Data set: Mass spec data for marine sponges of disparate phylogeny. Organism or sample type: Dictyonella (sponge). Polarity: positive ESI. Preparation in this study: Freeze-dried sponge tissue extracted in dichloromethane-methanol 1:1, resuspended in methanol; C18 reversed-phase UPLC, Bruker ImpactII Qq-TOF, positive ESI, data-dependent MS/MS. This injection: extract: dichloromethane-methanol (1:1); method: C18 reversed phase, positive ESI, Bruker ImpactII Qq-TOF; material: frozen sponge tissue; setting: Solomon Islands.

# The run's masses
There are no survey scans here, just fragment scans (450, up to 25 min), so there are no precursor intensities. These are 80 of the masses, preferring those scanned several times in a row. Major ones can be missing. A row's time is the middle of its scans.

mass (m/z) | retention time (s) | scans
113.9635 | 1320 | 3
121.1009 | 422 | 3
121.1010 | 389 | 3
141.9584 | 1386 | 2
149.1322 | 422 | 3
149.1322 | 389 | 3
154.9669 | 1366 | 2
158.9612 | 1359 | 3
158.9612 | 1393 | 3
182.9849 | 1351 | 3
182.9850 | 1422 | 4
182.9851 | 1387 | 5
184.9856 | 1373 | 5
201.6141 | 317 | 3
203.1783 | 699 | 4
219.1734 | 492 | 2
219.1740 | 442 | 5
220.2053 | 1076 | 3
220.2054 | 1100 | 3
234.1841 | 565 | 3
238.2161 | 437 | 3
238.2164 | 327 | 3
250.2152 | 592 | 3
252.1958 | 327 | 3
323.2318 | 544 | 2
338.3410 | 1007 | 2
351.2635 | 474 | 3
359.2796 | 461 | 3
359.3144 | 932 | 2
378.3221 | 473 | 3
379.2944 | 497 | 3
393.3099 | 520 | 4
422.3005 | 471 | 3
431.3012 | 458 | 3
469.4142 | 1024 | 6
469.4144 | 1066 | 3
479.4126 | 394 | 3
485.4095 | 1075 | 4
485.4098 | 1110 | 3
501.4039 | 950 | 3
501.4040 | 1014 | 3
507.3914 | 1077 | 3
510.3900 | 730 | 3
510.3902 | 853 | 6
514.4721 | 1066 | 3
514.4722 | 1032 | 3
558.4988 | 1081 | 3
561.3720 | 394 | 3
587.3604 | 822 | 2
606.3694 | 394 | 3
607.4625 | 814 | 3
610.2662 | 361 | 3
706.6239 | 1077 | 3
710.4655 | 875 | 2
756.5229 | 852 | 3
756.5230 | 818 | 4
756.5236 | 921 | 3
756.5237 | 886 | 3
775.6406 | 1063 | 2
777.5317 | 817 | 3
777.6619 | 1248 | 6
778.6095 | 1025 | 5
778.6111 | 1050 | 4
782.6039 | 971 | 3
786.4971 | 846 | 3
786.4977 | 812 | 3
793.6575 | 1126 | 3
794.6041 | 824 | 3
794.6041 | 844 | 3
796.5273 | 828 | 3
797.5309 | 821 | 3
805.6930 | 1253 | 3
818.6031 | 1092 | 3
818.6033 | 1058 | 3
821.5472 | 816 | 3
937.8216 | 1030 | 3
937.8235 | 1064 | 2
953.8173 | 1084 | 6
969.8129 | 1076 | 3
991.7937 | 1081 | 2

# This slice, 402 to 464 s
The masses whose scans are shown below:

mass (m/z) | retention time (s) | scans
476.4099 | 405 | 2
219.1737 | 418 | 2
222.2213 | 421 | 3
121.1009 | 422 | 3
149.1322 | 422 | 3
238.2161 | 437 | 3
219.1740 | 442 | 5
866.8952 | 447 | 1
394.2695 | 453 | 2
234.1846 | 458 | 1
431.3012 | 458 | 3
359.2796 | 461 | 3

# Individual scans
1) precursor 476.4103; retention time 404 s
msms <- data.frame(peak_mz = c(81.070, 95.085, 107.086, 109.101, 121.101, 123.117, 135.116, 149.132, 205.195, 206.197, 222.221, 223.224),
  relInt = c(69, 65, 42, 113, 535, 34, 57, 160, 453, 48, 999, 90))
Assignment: Formula candidates: C30H54NO3+, score 0.50. The first would be C30H53NO3 as [M+H]+. Assuming C30H54NO3+: assigned product ions: 222.221 C15H28N+, 205.195 C15H25+, 149.132 C11H17+, 135.116 C10H15+, 109.101 C8H13+, 107.086 C8H11+, 95.085 C7H11+, 81.070 C6H9+.

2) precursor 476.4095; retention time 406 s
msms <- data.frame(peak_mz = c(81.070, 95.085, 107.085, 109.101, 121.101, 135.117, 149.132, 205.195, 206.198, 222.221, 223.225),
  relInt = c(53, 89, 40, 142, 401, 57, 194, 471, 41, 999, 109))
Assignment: Tentative composition C30H54NO3+. This spectrum alone may not be enough to confirm it. Confidence 0.56.
Peak formulas, by exact mass:
81.070 C6H9+
95.085 C7H11+
107.085 C8H11+
109.101 C8H13+
135.117 C10H15+
149.132 C11H17+
205.195 C15H25+
222.221 C15H28N+

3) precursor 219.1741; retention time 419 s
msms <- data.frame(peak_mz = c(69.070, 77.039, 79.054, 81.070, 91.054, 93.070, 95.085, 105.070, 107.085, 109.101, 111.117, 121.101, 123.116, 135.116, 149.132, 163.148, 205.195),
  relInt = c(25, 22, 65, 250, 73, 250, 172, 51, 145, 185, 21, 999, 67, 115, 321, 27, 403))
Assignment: The ion is C15H23O+. Confidence 1.00.
Peak formulas, by exact mass:
79.054 C6H7+
81.070 C6H9+
91.054 C7H7+
93.070 C7H9+
95.085 C7H11+
105.070 C8H9+
107.085 C8H11+
109.101 C8H13+
123.116 C9H15+ loss of C6H8O
135.116 C10H15+ loss of C5H8O
149.132 C11H17+ loss of C4H6O

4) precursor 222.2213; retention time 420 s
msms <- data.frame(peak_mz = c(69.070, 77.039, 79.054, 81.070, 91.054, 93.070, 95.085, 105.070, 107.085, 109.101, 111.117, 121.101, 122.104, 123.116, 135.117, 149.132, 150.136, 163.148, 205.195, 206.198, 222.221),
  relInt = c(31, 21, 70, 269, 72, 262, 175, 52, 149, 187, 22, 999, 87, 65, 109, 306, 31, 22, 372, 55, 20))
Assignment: The ion is C15H28N+. Confidence 1.00.
Peak formulas, by exact mass:
79.054 C6H7+
81.070 C6H9+
91.054 C7H7+
93.070 C7H9+
95.085 C7H11+
105.070 C8H9+
107.085 C8H11+
109.101 C8H13+
123.116 C9H15+ loss of C6H13N
135.117 C10H15+ loss of C5H13N
149.132 C11H17+ loss of C4H11N
205.195 C15H25+ loss of NH3
222.221 C15H28N+ precursor

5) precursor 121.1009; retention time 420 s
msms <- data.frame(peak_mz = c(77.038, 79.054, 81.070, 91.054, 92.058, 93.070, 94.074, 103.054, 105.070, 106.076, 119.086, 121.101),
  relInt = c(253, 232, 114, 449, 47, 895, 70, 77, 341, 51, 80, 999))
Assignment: The ion is C9H13+. Confidence 1.00.
Peak formulas, by exact mass:
77.038 C6H5+ loss of C3H8
79.054 C6H7+ loss of C3H6
81.070 C6H9+ loss of C3H4
91.054 C7H7+ loss of C2H6
93.070 C7H9+ loss of C2H4
105.070 C8H9+ loss of CH4

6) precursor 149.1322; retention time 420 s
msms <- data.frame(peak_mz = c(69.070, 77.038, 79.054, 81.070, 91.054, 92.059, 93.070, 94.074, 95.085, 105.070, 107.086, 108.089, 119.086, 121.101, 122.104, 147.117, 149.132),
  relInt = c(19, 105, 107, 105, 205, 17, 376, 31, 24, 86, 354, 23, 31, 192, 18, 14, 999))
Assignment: The ion is C11H17+. Confidence 1.00.
Peak formulas, by exact mass:
69.070 C5H9+ loss of C6H8
77.038 C6H5+ loss of C5H12
79.054 C6H7+ loss of C5H10
81.070 C6H9+ loss of C5H8
91.054 C7H7+ loss of C4H10
93.070 C7H9+ loss of C4H8
95.085 C7H11+ loss of C4H6
105.070 C8H9+ loss of C3H8
107.086 C8H11+ loss of C3H6
119.086 C9H11+ loss of C2H6
149.132 C11H17+ precursor

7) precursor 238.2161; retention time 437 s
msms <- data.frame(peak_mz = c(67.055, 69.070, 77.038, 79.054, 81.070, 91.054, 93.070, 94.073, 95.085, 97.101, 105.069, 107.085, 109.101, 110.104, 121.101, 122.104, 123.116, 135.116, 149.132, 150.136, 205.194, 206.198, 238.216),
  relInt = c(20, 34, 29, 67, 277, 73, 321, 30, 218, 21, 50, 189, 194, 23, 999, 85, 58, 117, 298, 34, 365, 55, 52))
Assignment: The ion is C15H28NO+. Confidence 0.99.
Peak formulas, by exact mass:
79.054 C6H7+
81.070 C6H9+
91.054 C7H7+
93.070 C7H9+
95.085 C7H11+
105.069 C8H9+
107.085 C8H11+
109.101 C8H13+
123.116 C9H15+
135.116 C10H15+
149.132 C11H17+ loss of C4H11NO
238.216 C15H28NO+ precursor

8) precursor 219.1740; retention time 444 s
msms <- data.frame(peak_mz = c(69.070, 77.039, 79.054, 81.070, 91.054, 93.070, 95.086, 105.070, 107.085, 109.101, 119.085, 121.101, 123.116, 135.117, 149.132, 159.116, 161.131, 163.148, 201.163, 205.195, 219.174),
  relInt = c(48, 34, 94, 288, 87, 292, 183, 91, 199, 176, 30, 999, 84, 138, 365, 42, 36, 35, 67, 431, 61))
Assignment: The ion is C15H23O+. Confidence 1.00.
Peak formulas, by exact mass:
69.070 C5H9+
79.054 C6H7+
81.070 C6H9+
91.054 C7H7+
93.070 C7H9+
95.086 C7H11+
105.070 C8H9+
107.085 C8H11+
109.101 C8H13+
123.116 C9H15+ loss of C6H8O
135.117 C10H15+ loss of C5H8O
149.132 C11H17+ loss of C4H6O
159.116 C12H15+ loss of C3H8O
201.163 C15H21+ loss of H2O
219.174 C15H23O+ precursor

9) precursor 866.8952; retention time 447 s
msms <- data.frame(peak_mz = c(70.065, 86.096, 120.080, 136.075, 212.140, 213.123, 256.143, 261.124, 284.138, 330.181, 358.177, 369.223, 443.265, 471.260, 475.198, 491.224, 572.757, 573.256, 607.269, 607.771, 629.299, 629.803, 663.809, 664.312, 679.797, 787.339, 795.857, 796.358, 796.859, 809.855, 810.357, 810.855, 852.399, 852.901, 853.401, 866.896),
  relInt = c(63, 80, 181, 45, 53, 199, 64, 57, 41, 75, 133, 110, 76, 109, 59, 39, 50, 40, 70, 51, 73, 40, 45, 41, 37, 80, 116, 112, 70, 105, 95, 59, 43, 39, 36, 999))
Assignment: Small ions: 120.080 C8H10N+, 86.096 C5H12N+, 70.065 C4H8N+. Possible markers: 120.080 (phenylalanine immonium), 86.096 (leucine or isoleucine immonium), 70.065 (proline immonium).

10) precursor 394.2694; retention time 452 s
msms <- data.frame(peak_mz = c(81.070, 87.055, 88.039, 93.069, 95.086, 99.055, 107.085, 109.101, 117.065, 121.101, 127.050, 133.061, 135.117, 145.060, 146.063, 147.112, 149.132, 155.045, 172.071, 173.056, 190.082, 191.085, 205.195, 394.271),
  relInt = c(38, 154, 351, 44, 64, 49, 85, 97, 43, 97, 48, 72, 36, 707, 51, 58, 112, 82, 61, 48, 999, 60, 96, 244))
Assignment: Small ions: 149.132 C11H17+, 147.112 C6H15N2O2+, 145.060 C5H9N2O3+, 109.101 C8H13+, 107.085 C8H11+, 95.086 C7H11+, 88.039 C3H6NO2+, 87.055 C3H7N2O+. Formula candidates: C21H36N3O4+, score 0.49.

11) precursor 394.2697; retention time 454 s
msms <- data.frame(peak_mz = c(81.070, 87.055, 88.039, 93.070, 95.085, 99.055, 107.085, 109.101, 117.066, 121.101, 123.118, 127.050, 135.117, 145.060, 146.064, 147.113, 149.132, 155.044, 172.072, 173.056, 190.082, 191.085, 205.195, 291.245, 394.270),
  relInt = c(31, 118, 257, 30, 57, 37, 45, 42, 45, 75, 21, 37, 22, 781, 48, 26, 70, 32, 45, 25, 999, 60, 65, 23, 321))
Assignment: Small ions: 149.132 C11H17+, 95.085 C7H11+, 88.039 C3H6NO2+, 87.055 C3H7N2O+. Formula candidates: C21H36N3O4+, score 0.41.

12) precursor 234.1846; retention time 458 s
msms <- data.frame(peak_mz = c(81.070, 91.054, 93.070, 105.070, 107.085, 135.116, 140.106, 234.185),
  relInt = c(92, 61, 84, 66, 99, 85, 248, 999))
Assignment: Ion C15H24NO+, likely [M+H]+ of C15H23NO; structure open. Confidence 0.84.
Peak formulas, by exact mass:
81.070 C6H9+
91.054 C7H7+
93.070 C7H9+
105.070 C8H9+
107.085 C8H11+
135.116 C10H15+ loss of C5H9NO
140.106 C8H14NO+ loss of C7H10
234.185 C15H24NO+ precursor

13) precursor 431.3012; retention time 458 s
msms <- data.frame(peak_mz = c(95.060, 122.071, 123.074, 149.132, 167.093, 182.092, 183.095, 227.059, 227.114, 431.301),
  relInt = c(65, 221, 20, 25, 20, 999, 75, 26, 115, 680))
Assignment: Small ions: 95.060 C5H7N2+. Formula candidates: C24H39N4O3+, score 0.19.

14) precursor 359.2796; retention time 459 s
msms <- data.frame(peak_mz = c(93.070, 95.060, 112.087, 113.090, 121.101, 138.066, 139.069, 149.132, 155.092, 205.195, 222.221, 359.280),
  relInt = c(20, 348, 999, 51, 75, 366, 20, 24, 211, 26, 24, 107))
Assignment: Formula candidates: C21H35N4O+, score 0.56. The first would be C21H34N4O as [M+H]+. Assuming C21H35N4O+: peaks explained: 155.092 C6H11N4O+, 138.066 C6H8N3O+, 112.087 C5H10N3+, 95.060 C5H7N2+.

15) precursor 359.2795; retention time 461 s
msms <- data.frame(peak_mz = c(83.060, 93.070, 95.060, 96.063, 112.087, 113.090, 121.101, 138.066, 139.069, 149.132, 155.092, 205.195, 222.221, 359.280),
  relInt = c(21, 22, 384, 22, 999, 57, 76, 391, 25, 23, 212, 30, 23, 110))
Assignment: Formula candidates: C21H35N4O+, score 0.54. The first would be C21H34N4O as [M+H]+. Assuming C21H35N4O+: peaks explained: 155.092 C6H11N4O+, 138.066 C6H8N3O+, 112.087 C5H10N3+, 95.060 C5H7N2+.

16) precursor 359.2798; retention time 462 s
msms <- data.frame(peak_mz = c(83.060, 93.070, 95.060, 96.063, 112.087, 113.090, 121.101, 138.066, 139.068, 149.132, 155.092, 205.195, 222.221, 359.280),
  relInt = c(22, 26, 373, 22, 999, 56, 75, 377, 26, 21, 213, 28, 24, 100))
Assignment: Formula candidates: C21H35N4O+, score 0.56. The first would be C21H34N4O as [M+H]+. Assuming C21H35N4O+: fragments: 155.092 C6H11N4O+, 138.066 C6H8N3O+, 112.087 C5H10N3+, 95.060 C5H7N2+.

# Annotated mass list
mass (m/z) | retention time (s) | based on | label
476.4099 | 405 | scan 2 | tentatively C30H54NO3+
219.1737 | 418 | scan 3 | C15H23O+
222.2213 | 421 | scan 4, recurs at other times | C15H28N+ (perhaps background, or a peak's tail)
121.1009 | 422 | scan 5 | C9H13+
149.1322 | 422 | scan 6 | C11H17+
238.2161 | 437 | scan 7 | C15H28NO+
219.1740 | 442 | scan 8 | C15H23O+
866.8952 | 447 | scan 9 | unknown
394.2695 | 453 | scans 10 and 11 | unknown
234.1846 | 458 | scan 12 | probably C15H23NO [M+H]+
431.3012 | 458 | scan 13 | unknown
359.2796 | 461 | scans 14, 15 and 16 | unknown